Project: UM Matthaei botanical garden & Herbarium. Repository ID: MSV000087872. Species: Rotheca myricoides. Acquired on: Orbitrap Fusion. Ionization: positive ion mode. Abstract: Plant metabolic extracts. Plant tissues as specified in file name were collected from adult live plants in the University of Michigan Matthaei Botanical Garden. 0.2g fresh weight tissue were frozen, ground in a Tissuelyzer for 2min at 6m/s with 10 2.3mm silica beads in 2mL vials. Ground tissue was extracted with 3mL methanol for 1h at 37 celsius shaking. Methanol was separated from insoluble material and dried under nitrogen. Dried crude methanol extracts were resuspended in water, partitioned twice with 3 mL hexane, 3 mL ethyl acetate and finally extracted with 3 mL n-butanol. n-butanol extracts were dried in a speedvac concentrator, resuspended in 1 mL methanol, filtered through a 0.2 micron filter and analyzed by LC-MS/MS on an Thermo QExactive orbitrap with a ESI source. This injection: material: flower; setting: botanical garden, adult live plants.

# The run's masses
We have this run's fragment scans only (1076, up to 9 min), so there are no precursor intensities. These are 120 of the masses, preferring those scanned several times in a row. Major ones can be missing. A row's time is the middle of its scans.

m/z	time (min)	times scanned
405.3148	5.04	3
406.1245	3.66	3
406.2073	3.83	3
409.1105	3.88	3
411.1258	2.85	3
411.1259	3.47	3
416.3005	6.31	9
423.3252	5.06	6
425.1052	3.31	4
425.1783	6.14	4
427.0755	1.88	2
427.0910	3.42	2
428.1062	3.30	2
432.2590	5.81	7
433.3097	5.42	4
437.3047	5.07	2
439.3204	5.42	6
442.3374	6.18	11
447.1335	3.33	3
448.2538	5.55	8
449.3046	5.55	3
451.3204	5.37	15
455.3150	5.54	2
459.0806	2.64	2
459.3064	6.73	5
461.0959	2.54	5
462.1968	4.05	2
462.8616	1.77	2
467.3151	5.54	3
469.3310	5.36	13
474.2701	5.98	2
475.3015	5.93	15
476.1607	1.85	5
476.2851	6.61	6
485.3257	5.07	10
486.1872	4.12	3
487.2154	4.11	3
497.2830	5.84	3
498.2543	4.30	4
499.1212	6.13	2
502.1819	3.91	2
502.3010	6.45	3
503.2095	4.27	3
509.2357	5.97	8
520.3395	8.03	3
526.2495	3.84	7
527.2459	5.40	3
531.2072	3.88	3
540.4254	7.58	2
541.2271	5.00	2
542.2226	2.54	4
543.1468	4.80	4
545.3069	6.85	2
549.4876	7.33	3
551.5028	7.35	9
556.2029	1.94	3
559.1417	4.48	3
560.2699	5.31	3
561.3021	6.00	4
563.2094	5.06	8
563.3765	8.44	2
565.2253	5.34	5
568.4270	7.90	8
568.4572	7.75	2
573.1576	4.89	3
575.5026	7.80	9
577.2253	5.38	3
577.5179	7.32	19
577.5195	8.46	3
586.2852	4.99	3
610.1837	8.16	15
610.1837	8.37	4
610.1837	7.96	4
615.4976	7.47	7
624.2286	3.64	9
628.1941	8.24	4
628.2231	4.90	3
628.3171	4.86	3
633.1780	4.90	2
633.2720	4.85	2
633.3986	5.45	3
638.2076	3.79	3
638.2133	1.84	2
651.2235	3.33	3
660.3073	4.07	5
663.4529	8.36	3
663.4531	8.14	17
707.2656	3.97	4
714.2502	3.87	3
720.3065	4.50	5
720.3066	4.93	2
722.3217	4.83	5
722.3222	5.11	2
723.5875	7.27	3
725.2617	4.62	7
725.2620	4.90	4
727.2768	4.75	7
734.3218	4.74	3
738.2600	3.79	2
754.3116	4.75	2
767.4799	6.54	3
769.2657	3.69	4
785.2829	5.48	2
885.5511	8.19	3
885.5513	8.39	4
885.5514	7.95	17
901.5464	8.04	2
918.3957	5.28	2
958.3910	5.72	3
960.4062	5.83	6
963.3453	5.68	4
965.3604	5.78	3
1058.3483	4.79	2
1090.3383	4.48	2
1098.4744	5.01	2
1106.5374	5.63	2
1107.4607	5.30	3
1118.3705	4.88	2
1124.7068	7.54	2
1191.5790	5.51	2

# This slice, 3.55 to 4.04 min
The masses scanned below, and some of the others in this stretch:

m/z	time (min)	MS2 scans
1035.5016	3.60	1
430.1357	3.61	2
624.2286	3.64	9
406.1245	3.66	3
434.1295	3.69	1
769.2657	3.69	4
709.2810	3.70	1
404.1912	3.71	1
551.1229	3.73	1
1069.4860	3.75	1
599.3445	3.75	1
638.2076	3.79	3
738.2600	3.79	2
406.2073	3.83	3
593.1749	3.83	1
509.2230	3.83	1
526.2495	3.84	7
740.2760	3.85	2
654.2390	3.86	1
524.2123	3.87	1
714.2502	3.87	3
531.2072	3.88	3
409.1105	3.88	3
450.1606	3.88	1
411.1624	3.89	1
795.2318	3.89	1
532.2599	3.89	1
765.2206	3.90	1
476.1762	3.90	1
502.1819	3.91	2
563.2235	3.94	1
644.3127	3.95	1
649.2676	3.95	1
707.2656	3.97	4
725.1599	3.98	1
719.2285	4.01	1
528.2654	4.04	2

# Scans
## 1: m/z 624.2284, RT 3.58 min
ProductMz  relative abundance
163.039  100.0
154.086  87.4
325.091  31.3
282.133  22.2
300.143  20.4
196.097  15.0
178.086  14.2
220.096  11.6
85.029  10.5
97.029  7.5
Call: Composition C29H38NO14+; not identified further.
Annotated peaks: 85.029 = C4H5O2+ | 97.029 = C5H5O2+ | 154.086 = C8H12NO2+ | 163.039 = C9H7O3+ | 178.086 = C10H12NO2+ | 196.097 = C10H14NO3+ | 282.133 = C14H20NO5+ | 300.143 = C14H22NO6+ | 325.091 = C15H17O8+

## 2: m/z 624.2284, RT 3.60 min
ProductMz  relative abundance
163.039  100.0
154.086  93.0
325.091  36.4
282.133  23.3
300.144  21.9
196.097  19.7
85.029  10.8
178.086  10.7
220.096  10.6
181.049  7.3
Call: Composition C29H38NO14+; not identified further.
Annotated peaks: 85.029 = C4H5O2+ | 154.086 = C8H12NO2+ | 163.039 = C9H7O3+ | 178.086 = C10H12NO2+ | 181.049 = C9H9O4+ | 196.097 = C10H14NO3+ | 220.096 = C12H14NO3+ | 282.133 = C14H20NO5+ | 300.144 = C14H22NO6+ | 325.091 = C15H17O8+

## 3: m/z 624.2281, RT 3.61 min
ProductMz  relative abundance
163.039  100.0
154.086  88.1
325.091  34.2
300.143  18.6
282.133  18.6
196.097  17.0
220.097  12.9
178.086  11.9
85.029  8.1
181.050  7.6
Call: Composition C29H38NO14+; not identified further.
Annotated peaks: 85.029 = C4H5O2+ | 154.086 = C8H12NO2+ | 163.039 = C9H7O3+ | 178.086 = C10H12NO2+ | 181.050 = C9H9O4+ | 196.097 = C10H14NO3+ | 220.097 = C12H14NO3+ | 282.133 = C14H20NO5+ | 300.143 = C14H22NO6+ | 325.091 = C15H17O8+

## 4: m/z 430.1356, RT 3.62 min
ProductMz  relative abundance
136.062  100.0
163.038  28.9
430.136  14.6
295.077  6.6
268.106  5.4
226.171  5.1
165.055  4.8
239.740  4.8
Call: Ion C19H20N5O7+, likely [M+H]+ of C19H19N5O7; structure open.
Annotated peaks: 136.062 = C5H6N5+ | 163.038 = C9H7O3+ | 165.055 = C9H9O3+ | 430.136 = precursor
Structure candidates for C19H19N5O7 [M+H]+, most likely first: Nc1ncnc2c1ncn2C1OC(COC(=O)C=Cc2ccc(O)c(O)c2)C(O)C1O (in silico): 0.23 | other: 0.77

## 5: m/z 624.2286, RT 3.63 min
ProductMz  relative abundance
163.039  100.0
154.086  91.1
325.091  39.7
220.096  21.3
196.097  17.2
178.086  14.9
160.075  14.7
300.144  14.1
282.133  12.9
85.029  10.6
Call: Ion C29H38NO14+, likely [M+H]+ of C29H37NO14; structure open.
Annotated peaks: 85.029 = C4H5O2+ | 154.086 = C8H12NO2+ | 160.075 = C10H10NO+ | 163.039 = C9H7O3+ | 178.086 = C10H12NO2+ | 196.097 = C10H14NO3+ | 220.096 = C12H14NO3+ | 282.133 = C14H20NO5+ | 300.144 = C14H22NO6+ | 325.091 = C15H17O8+

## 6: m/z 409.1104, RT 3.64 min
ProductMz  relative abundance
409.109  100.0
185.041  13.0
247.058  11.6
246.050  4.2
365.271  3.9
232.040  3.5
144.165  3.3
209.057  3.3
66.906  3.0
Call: Ion C17H22NaO10+, likely [M+Na]+ of C17H22O10; structure open. Class: Organooxygen compounds.
Annotated peaks: 185.041 = C6H10NaO5+ | 209.057 = C12H10NaO2+ | 246.050 = C11H11NaO5+• | 247.058 = C11H12NaO5+ | 409.109 = precursor
Structure candidates for C17H22O10 [M+Na]+, most likely first: Sinapic acid O-glucoside, COc1cc(C=CC(=O)O)cc(OC)c1OC1OC(CO)C(O)C(O)C1O: 0.48 | Sinapoylhexoside, COc1cc(C=CC(=O)OC2OC(CO)C(O)C(O)C2O)cc(OC)c1O: 0.03 | other: 0.49

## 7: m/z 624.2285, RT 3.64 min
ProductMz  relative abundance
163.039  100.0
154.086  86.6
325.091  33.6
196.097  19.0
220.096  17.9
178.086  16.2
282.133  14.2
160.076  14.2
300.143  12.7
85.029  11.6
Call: Ion C29H38NO14+, likely [M+H]+ of C29H37NO14; structure open.
Annotated peaks: 85.029 = C4H5O2+ | 154.086 = C8H12NO2+ | 160.076 = C10H10NO+ | 163.039 = C9H7O3+ | 178.086 = C10H12NO2+ | 196.097 = C10H14NO3+ | 220.096 = C12H14NO3+ | 282.133 = C14H20NO5+ | 300.143 = C14H22NO6+ | 325.091 = C15H17O8+

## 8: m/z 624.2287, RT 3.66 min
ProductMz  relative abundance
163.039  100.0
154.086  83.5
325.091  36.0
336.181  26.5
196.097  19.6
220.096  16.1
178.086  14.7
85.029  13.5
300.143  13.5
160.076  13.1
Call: Ion C29H38NO14+, likely [M+H]+ of C29H37NO14; structure open.
Annotated peaks: 85.029 = C4H5O2+ | 154.086 = C8H12NO2+ | 160.076 = C10H10NO+ | 163.039 = C9H7O3+ | 178.086 = C10H12NO2+ | 196.097 = C10H14NO3+ | 220.096 = C12H14NO3+ | 300.143 = C14H22NO6+ | 325.091 = C15H17O8+ | 336.181 = C18H26NO5+

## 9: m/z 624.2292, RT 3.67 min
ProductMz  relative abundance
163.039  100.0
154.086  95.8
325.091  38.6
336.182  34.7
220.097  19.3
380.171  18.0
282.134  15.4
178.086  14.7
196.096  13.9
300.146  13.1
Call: Ion C29H38NO14+, likely [M+H]+ of C29H37NO14; structure open.
Annotated peaks: 154.086 = C8H12NO2+ | 163.039 = C9H7O3+ | 178.086 = C10H12NO2+ | 196.096 = C10H14NO3+ | 220.097 = C12H14NO3+ | 282.134 = C14H20NO5+ | 325.091 = C15H17O8+ | 380.171 = C19H26NO7+

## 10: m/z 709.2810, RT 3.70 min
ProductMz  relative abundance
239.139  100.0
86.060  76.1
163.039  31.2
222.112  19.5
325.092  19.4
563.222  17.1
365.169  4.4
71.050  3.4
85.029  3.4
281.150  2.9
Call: Neutral losses: C6H10O4 to 563.222. Low-mass fragments fit 86.060 C4H8NO+. Formula candidates: C33H45N2O15+, score 0.22.

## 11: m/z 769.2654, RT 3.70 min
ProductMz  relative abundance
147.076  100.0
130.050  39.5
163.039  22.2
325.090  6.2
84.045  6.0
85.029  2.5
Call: Low-mass fragments fit 147.076 C5H11N2O3+, 130.050 C5H8NO3+, 84.045 C4H6NO+.

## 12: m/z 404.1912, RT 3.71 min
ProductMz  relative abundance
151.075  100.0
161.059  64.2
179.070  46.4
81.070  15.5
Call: Best ion formula, uncertain: C18H30NO9+. This ion alone may not settle the call.
Annotated peaks: 81.070 = C6H9+ | 151.075 = C9H11O2+ | 161.059 = C10H9O2+ | 179.070 = C10H11O3+

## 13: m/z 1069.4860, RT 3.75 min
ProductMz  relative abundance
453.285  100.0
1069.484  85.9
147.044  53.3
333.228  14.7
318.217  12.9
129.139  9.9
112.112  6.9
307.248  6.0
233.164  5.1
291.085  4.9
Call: Low-mass fragments fit 129.139 C7H17N2+, 112.112 C7H14N+.

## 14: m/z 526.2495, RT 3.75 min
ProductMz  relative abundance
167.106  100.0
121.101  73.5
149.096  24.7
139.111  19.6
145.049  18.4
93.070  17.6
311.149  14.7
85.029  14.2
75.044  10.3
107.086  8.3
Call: [M+NH4]+ of C22H36O13; a weak lead is CC(=CCOC1OC(CO)C(O)C(O)C1O)CCC=C(C)C(=O)OC1OC(CO)C(O)C(O)C1O or something close to it.
Annotated peaks: 75.044 = C3H7O2+ | 85.029 = C4H5O2+ | 93.070 = C7H9+ | 107.086 = C8H11+ | 121.101 = C9H13+ | 139.111 = C9H15O+ | 145.049 = C6H9O4+ | 149.096 = C10H13O+ | 167.106 = C10H15O2+
Structure candidates for C22H36O13 [M+NH4]+, most likely first: CC(=CCOC1OC(CO)C(O)C(O)C1O)CCC=C(C)C(=O)OC1OC(CO)C(O)C(O)C1O: 0.20 | 6-O-Oleuropeoylsucrose, CC(C)(O)C1CC=C(C(=O)OCC2OC(OC3(CO)OC(CO)C(O)C3O)C(O)C(O)C2O)CC1: 0.03 | other: 0.77

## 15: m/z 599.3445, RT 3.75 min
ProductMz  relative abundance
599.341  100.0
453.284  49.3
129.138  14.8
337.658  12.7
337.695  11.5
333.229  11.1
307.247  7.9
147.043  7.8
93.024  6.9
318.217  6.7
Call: Low-mass fragments fit 129.138 C7H17N2+.

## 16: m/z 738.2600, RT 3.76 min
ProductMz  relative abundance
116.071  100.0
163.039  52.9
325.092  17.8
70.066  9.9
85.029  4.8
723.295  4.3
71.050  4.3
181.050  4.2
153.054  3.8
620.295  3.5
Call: Ion C34H44NO17+, likely [M+H]+ of C34H43NO17; structure open.
Annotated peaks: 70.066 = C4H8N+ | 71.050 = C4H7O+ | 85.029 = C4H5O2+ | 116.071 = C5H10NO2+ | 163.039 = C9H7O3+ | 181.050 = C9H9O4+ | 325.092 = C15H17O8+

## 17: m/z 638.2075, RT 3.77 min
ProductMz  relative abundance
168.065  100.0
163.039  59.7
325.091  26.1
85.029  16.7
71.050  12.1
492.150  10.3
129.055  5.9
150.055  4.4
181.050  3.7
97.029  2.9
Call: Composition C29H36NO15+; not identified further.
Annotated peaks: 71.050 = C4H7O+ | 85.029 = C4H5O2+ | 129.055 = C6H9O3+ | 150.055 = C8H8NO2+ | 163.039 = C9H7O3+ | 168.065 = C8H10NO3+ | 325.091 = C15H17O8+ | 492.150 = C23H26NO11+

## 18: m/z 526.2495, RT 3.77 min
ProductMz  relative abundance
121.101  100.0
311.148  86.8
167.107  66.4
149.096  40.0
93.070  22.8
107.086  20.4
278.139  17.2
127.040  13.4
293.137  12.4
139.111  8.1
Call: Ion C22H40NO13+, likely [M+NH4]+ of C22H36O13; structure open.
Annotated peaks: 93.070 = C7H9+ | 107.086 = C8H11+ | 121.101 = C9H13+ | 127.040 = C6H7O3+ | 139.111 = C9H15O+ | 149.096 = C10H13O+ | 167.107 = C10H15O2+ | 278.139 = C15H20NO4+

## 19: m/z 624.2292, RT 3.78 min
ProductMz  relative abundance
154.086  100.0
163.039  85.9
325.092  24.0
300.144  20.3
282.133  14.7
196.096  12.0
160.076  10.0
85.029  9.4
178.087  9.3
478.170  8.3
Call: Ion C29H38NO14+, likely [M+H]+ of C29H37NO14; structure open.
Annotated peaks: 85.029 = C4H5O2+ | 154.086 = C8H12NO2+ | 160.076 = C10H10NO+ | 163.039 = C9H7O3+ | 196.096 = C10H14NO3+ | 282.133 = C14H20NO5+ | 300.144 = C14H22NO6+ | 325.092 = C15H17O8+ | 478.170 = C23H28NO10+

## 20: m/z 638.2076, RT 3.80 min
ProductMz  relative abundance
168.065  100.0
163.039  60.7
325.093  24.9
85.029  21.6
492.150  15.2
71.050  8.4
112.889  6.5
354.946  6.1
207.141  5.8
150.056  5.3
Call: Ion C29H36NO15+, likely [M+H]+ of C29H35NO15; structure open.
Annotated peaks: 71.050 = C4H7O+ | 85.029 = C4H5O2+ | 150.056 = C8H8NO2+ | 163.039 = C9H7O3+ | 168.065 = C8H10NO3+ | 325.093 = C15H17O8+ | 492.150 = C23H26NO11+

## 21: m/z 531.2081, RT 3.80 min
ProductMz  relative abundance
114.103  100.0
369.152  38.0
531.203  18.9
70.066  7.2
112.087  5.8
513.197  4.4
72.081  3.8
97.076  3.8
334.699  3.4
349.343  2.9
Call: Low-mass fragments fit 114.103 C5H12N3+, 112.087 C5H10N3+, 70.066 C4H8N+. Formula candidates: C25H31N4O9+, score 0.34.

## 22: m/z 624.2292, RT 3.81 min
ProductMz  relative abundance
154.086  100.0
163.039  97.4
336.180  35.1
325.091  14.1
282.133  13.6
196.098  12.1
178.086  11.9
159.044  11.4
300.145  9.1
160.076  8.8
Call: Ion C29H38NO14+, likely [M+H]+ of C29H37NO14; structure open.
Annotated peaks: 154.086 = C8H12NO2+ | 159.044 = C10H7O2+ | 160.076 = C10H10NO+ | 163.039 = C9H7O3+ | 178.086 = C10H12NO2+ | 196.098 = C10H14NO3+ | 282.133 = C14H20NO5+ | 300.145 = C14H22NO6+ | 325.091 = C15H17O8+ | 336.180 = C18H26NO5+

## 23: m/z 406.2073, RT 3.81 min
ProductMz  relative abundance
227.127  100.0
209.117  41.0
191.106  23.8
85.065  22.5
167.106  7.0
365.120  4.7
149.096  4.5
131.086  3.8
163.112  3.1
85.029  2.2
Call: C18H28O9, seen as [M+NH4]+. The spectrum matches 12:4+3O fatty acyl hexoside, O=C(O)CC1CCC(=O)C1CC=CCCOC1OC(CO)C(O)C(O)C1O (MSI level 2). A positional isomer or stereoisomer could give the same spectrum.
Annotated peaks: 85.029 = C4H5O2+ | 85.065 = C5H9O+ | 131.086 = C10H11+ | 149.096 = C10H13O+ | 163.112 = C11H15O+ | 167.106 = C10H15O2+ | 191.106 = C12H15O2+ | 209.117 = C12H17O3+ | 227.127 = C12H19O4+

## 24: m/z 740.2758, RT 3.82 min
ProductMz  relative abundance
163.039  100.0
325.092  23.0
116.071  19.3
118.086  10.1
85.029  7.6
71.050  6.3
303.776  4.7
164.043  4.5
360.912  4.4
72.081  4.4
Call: Best ion formula, uncertain: C34H46NO17+.
Annotated peaks: 71.050 = C4H7O+ | 72.081 = C4H10N+ | 85.029 = C4H5O2+ | 116.071 = C5H10NO2+ | 118.086 = C5H12NO2+ | 163.039 = C9H7O3+ | 325.092 = C15H17O8+

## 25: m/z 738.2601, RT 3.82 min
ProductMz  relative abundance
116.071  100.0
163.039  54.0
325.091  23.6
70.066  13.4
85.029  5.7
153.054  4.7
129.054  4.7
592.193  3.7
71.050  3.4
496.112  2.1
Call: Ion C34H44NO17+, likely [M+H]+ of C34H43NO17; structure open.
Annotated peaks: 70.066 = C4H8N+ | 85.029 = C4H5O2+ | 116.071 = C5H10NO2+ | 129.054 = C6H9O3+ | 153.054 = C8H9O3+ | 163.039 = C9H7O3+ | 325.091 = C15H17O8+

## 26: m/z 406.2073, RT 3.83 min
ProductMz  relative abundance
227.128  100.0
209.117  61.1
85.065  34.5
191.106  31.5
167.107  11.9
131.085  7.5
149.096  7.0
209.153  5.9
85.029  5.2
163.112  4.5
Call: C18H28O9, seen as [M+NH4]+. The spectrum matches 12:4+3O fatty acyl hexoside, O=C(O)CC1CCC(=O)C1CC=CCCOC1OC(CO)C(O)C(O)C1O (MSI level 2). Isomers are not excluded.
Annotated peaks: 85.029 = C4H5O2+ | 85.065 = C5H9O+ | 131.085 = C10H11+ | 149.096 = C10H13O+ | 163.112 = C11H15O+ | 167.107 = C10H15O2+ | 191.106 = C12H15O2+ | 209.117 = C12H17O3+ | 227.128 = C12H19O4+

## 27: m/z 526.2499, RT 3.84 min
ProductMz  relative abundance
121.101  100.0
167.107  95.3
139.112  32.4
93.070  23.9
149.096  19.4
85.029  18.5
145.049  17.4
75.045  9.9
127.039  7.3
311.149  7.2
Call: [M+NH4]+ of C22H36O13; a weak lead is CC(=CCOC1OC(CO)C(O)C(O)C1O)CCC=C(C)C(=O)OC1OC(CO)C(O)C(O)C1O or something close to it.
Annotated peaks: 75.045 = C3H7O2+ | 85.029 = C4H5O2+ | 93.070 = C7H9+ | 121.101 = C9H13+ | 127.039 = C6H7O3+ | 139.112 = C9H15O+ | 145.049 = C6H9O4+ | 149.096 = C10H13O+ | 167.107 = C10H15O2+
Structure candidates for C22H36O13 [M+NH4]+, most likely first: CC(=CCOC1OC(CO)C(O)C(O)C1O)CCC=C(C)C(=O)OC1OC(CO)C(O)C(O)C1O: 0.20 | 6-O-Oleuropeoylsucrose, CC(C)(O)C1CC=C(C(=O)OCC2OC(OC3(CO)OC(CO)C(O)C3O)C(O)C(O)C2O)CC1: 0.03 | other: 0.77

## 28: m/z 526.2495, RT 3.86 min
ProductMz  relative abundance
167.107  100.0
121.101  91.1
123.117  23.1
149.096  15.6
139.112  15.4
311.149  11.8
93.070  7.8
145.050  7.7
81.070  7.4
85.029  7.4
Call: [M+NH4]+ of C22H36O13; a weak lead is CC(=CCOC1OC(CO)C(O)C(O)C1O)CCC=C(C)C(=O)OC1OC(CO)C(O)C(O)C1O or something close to it.
Annotated peaks: 81.070 = C6H9+ | 85.029 = C4H5O2+ | 93.070 = C7H9+ | 121.101 = C9H13+ | 123.117 = C9H15+ | 139.112 = C9H15O+ | 145.050 = C6H9O4+ | 149.096 = C10H13O+ | 167.107 = C10H15O2+
Structure candidates for C22H36O13 [M+NH4]+, most likely first: CC(=CCOC1OC(CO)C(O)C(O)C1O)CCC=C(C)C(=O)OC1OC(CO)C(O)C(O)C1O: 0.20 | 6-O-Oleuropeoylsucrose, CC(C)(O)C1CC=C(C(=O)OCC2OC(OC3(CO)OC(CO)C(O)C3O)C(O)C(O)C2O)CC1: 0.03 | other: 0.77

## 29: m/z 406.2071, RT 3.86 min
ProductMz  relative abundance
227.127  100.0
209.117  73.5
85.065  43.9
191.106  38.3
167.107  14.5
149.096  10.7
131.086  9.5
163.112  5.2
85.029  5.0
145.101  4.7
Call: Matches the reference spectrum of 12:4+3O fatty acyl hexoside. Formula C18H28O9, ion [M+NH4]+, structure O=C(O)CC1CCC(=O)C1CC=CCCOC1OC(CO)C(O)C(O)C1O. Stereochemistry is not determined. Class: Lipids and lipid-like molecules / Fatty Acyls.
Annotated peaks: 85.029 = C4H5O2+ | 85.065 = C5H9O+ | 131.086 = C10H11+ | 145.101 = C11H13+ | 149.096 = C10H13O+ | 163.112 = C11H15O+ | 167.107 = C10H15O2+ | 191.106 = C12H15O2+ | 209.117 = C12H17O3+ | 227.127 = C12H19O4+

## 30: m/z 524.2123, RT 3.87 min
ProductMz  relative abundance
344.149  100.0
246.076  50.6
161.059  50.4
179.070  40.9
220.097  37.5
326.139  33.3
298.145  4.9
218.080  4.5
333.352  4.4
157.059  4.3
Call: Composition C25H34NO11+; not identified further.
Annotated peaks: 161.059 = C10H9O2+ | 179.070 = C10H11O3+ | 218.080 = C12H12NO3+ | 220.097 = C12H14NO3+ | 246.076 = C13H12NO4+ | 326.139 = C19H20NO4+ | 344.149 = C19H22NO5+

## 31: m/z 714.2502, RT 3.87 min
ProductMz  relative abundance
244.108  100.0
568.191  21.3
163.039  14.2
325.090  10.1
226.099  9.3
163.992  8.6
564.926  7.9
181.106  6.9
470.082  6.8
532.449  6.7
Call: Neutral losses: C6H10O4 to 568.191. Formula candidates: C34H40N3O14+, score 0.16.

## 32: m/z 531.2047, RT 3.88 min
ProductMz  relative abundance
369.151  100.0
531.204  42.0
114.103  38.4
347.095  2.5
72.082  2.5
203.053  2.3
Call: Ion C22H36NaO13+, likely [M+Na]+ of C22H36O13; structure open. This scan alone may not settle the call.
Annotated peaks: 369.151 = C16H26NaO8+ | 531.204 = precursor

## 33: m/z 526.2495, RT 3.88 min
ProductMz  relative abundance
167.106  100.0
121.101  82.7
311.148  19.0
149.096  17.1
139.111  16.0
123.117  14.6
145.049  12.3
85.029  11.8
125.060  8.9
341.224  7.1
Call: [M+NH4]+ of C22H36O13; a weak lead is CC(=CCOC1OC(CO)C(O)C(O)C1O)CCC=C(C)C(=O)OC1OC(CO)C(O)C(O)C1O or something close to it.
Annotated peaks: 85.029 = C4H5O2+ | 121.101 = C9H13+ | 123.117 = C9H15+ | 125.060 = C7H9O2+ | 139.111 = C9H15O+ | 145.049 = C6H9O4+ | 149.096 = C10H13O+ | 167.106 = C10H15O2+
Structure candidates for C22H36O13 [M+NH4]+, most likely first: CC(=CCOC1OC(CO)C(O)C(O)C1O)CCC=C(C)C(=O)OC1OC(CO)C(O)C(O)C1O: 0.20 | 6-O-Oleuropeoylsucrose, CC(C)(O)C1CC=C(C(=O)OCC2OC(OC3(CO)OC(CO)C(O)C3O)C(O)C(O)C2O)CC1: 0.03 | other: 0.77

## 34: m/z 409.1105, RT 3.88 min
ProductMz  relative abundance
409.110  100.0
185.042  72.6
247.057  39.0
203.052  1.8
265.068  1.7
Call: [M+Na]+ of C17H22O10; a weak lead is Sinapoylhexoside, COc1cc(C=CC(=O)OC2OC(CO)C(O)C(O)C2O)cc(OC)c1O or something close to it.
Annotated peaks: 185.042 = C6H10NaO5+ | 247.057 = C11H12NaO5+ | 409.110 = precursor
Structure candidates for C17H22O10 [M+Na]+, most likely first: Sinapoylhexoside, COc1cc(C=CC(=O)OC2OC(CO)C(O)C(O)C2O)cc(OC)c1O: 0.13 | Sinapic acid O-glucoside, COc1cc(C=CC(=O)O)cc(OC)c1OC1OC(CO)C(O)C(O)C1O: 0.07 | other: 0.80

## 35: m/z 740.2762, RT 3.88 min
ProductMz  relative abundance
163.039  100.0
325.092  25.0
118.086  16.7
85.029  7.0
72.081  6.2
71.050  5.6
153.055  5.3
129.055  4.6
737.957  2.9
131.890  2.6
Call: Best ion formula, uncertain: C34H46NO17+.
Annotated peaks: 71.050 = C4H7O+ | 72.081 = C4H10N+ | 85.029 = C4H5O2+ | 118.086 = C5H12NO2+ | 129.055 = C6H9O3+ | 153.055 = C8H9O3+ | 163.039 = C9H7O3+ | 325.092 = C15H17O8+

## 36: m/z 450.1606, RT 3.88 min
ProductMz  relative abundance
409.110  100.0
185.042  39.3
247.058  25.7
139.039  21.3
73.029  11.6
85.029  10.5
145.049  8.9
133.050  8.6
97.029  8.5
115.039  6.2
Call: Composition C18H28NO12+; not identified further. This scan alone may not settle the call. Much of the strong signal is not assigned to this ion.

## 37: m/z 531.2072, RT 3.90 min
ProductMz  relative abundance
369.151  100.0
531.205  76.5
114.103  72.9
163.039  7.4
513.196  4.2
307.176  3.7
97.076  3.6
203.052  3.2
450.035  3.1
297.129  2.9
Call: Best ion formula, uncertain: C24H35O13+. This ion alone may not settle the call.

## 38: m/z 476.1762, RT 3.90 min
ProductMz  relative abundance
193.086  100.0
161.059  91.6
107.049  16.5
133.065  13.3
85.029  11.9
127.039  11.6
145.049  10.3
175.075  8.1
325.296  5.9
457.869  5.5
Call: Ion C20H30NO12+, likely [M+NH4]+ of C20H26O12; structure open. Class: Organooxygen compounds.
Annotated peaks: 85.029 = C4H5O2+ | 107.049 = C7H7O+ | 127.039 = C6H7O3+ | 133.065 = C9H9O+ | 145.049 = C6H9O4+ | 161.059 = C10H9O2+ | 175.075 = C11H11O2+ | 193.086 = C11H13O3+
Structure candidates for C20H26O12 [M+NH4]+, most likely first: COc1cc(C=CCO)cc(OC)c1OC1OC(COC(=O)CC(=O)O)C(O)C(O)C1O (in silico): 0.20 | other: 0.80

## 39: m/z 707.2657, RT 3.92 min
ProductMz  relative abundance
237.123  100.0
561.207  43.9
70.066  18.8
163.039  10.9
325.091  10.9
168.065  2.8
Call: Neutral losses: C6H10O4 to 561.207. Low-mass fragments fit 70.066 C4H8N+. Formula candidates: C33H43N2O15+, score 0.40.

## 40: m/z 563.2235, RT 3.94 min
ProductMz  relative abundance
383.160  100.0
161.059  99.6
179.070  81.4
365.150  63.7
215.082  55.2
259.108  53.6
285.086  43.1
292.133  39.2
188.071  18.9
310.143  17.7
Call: Ion C27H35N2O11+, likely [M+H]+ of C27H34N2O11; structure open.
Annotated peaks: 161.059 = C10H9O2+ | 179.070 = C10H11O3+ | 188.071 = C11H10NO2+ | 215.082 = C12H11N2O2+ | 259.108 = C14H15N2O3+ | 285.086 = C15H13N2O4+ | 292.133 = C19H18NO2+ | 310.143 = C19H20NO3+ | 365.150 = C21H21N2O4+ | 383.160 = C21H23N2O5+
Structure candidates for C27H34N2O11 [M+H]+, most likely first: COC(=O)C1=COC(OC2OC(CO)C(O)C(O)C2O)C2C1CC1c3[nH]c4ccccc4c3CC[N+]1([O-])C2CO: 0.08 | CC1(O)CCC2C(C(=O)NC(Cc3c[nH]c4ccccc34)C(=O)O)=COC(OC3OC(CO)C(O)C(O)C3O)C21 (in silico): 0.03 | other: 0.89

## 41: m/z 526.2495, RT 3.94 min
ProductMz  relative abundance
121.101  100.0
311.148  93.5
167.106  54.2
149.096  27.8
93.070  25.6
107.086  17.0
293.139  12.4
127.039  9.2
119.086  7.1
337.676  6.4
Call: Ion C22H40NO13+, likely [M+NH4]+ of C22H36O13; structure open.
Annotated peaks: 93.070 = C7H9+ | 107.086 = C8H11+ | 119.086 = C9H11+ | 121.101 = C9H13+ | 127.039 = C6H7O3+ | 149.096 = C10H13O+ | 167.106 = C10H15O2+

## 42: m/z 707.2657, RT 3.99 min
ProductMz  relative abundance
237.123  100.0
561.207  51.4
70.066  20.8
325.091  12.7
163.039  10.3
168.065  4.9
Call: Neutral losses: C6H10O4 to 561.207. Formula candidates: C33H43N2O15+, score 0.17.

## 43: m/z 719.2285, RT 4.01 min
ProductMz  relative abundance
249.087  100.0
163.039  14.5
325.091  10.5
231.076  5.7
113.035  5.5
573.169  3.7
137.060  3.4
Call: Formula candidates: C33H39N2O16+, score 0.60. Assuming C33H39N2O16+: fragment formulas: 325.091 C15H17O8+, 249.087 C12H13N2O4+, 231.076 C12H11N2O3+, 163.039 C9H7O3+, 113.035 C4H5N2O2+.

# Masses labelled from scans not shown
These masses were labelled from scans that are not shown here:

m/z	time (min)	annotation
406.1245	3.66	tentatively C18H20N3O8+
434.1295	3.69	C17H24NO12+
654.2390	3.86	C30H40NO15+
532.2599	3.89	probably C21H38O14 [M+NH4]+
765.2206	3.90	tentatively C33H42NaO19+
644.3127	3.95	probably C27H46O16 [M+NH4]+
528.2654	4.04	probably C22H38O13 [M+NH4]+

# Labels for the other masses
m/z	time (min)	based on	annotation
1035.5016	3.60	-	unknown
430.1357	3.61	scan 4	probably C19H19N5O7 [M+H]+
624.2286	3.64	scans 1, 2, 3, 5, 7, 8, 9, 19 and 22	probably C29H37NO14 [M+H]+
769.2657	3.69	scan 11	unknown
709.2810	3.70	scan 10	unknown
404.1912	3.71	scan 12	tentatively C18H30NO9+
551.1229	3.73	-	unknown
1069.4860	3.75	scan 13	unknown
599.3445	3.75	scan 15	unknown
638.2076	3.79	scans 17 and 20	probably C29H35NO15 [M+H]+
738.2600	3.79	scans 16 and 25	probably C34H43NO17 [M+H]+
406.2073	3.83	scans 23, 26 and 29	putatively 12:4+3O fatty acyl hexoside or an isomer, C18H28O9 [M+NH4]+
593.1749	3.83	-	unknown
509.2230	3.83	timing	probably [M+H]+ of the molecule that gives 526.2495 (C22H36O13)
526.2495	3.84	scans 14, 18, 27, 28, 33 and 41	tentatively CC(=CCOC1OC(CO)C(O)C(O)C1O)CCC=C(C)C(=O)OC1OC(CO)C(O)C(O)C1O or an isomer, C22H36O13 [M+NH4]+
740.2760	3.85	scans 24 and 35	tentatively C34H46NO17+
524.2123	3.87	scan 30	C25H34NO11+
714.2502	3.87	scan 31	unknown
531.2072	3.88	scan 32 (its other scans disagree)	probably C22H36O13 [M+Na]+
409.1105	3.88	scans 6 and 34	tentatively Sinapoylhexoside or an isomer, C17H22O10 [M+Na]+
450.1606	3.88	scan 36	probably C18H28NO12+ (the spectrum may be mixed)
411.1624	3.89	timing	probably [M+Na]+ of the molecule that gives 406.2073 (putatively 12:4+3O fatty acyl hexoside or an isomer)
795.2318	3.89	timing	probably [2M+Na]+ of the molecule that gives 409.1105 (tentatively Sinapoylhexoside or an isomer)
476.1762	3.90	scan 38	probably C20H26O12 [M+NH4]+
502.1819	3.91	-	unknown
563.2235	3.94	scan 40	probably C27H34N2O11 [M+H]+
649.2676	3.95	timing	probably [M+Na]+ of the molecule that gives 644.3127 (C27H46O16)
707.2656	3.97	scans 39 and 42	unknown
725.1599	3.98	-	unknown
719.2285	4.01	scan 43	unknown

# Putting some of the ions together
- At 3.83 min, 2 masses probably come from one molecule, putatively 12:4+3O fatty acyl hexoside or an isomer (C18H28O9): 406.2073 [M+NH4]+ and 411.1624 [M+Na]+.
- At 3.84 min, 2 masses probably come from one molecule, tentatively CC(=CCOC1OC(CO)C(O)C(O)C1O)CCC=C(C)C(=O)OC1OC(CO)C(O)C(O)C1O or an isomer (C22H36O13): 526.2495 [M+NH4]+ and 509.2230 [M+H]+.
- At 3.88 min, 2 masses probably come from one molecule, tentatively Sinapoylhexoside or an isomer (C17H22O10): 409.1105 [M+Na]+ and 795.2318 [2M+Na]+.
- At 3.95 min, 2 masses probably come from one molecule, C27H46O16: 644.3127 [M+NH4]+ and 649.2676 [M+Na]+.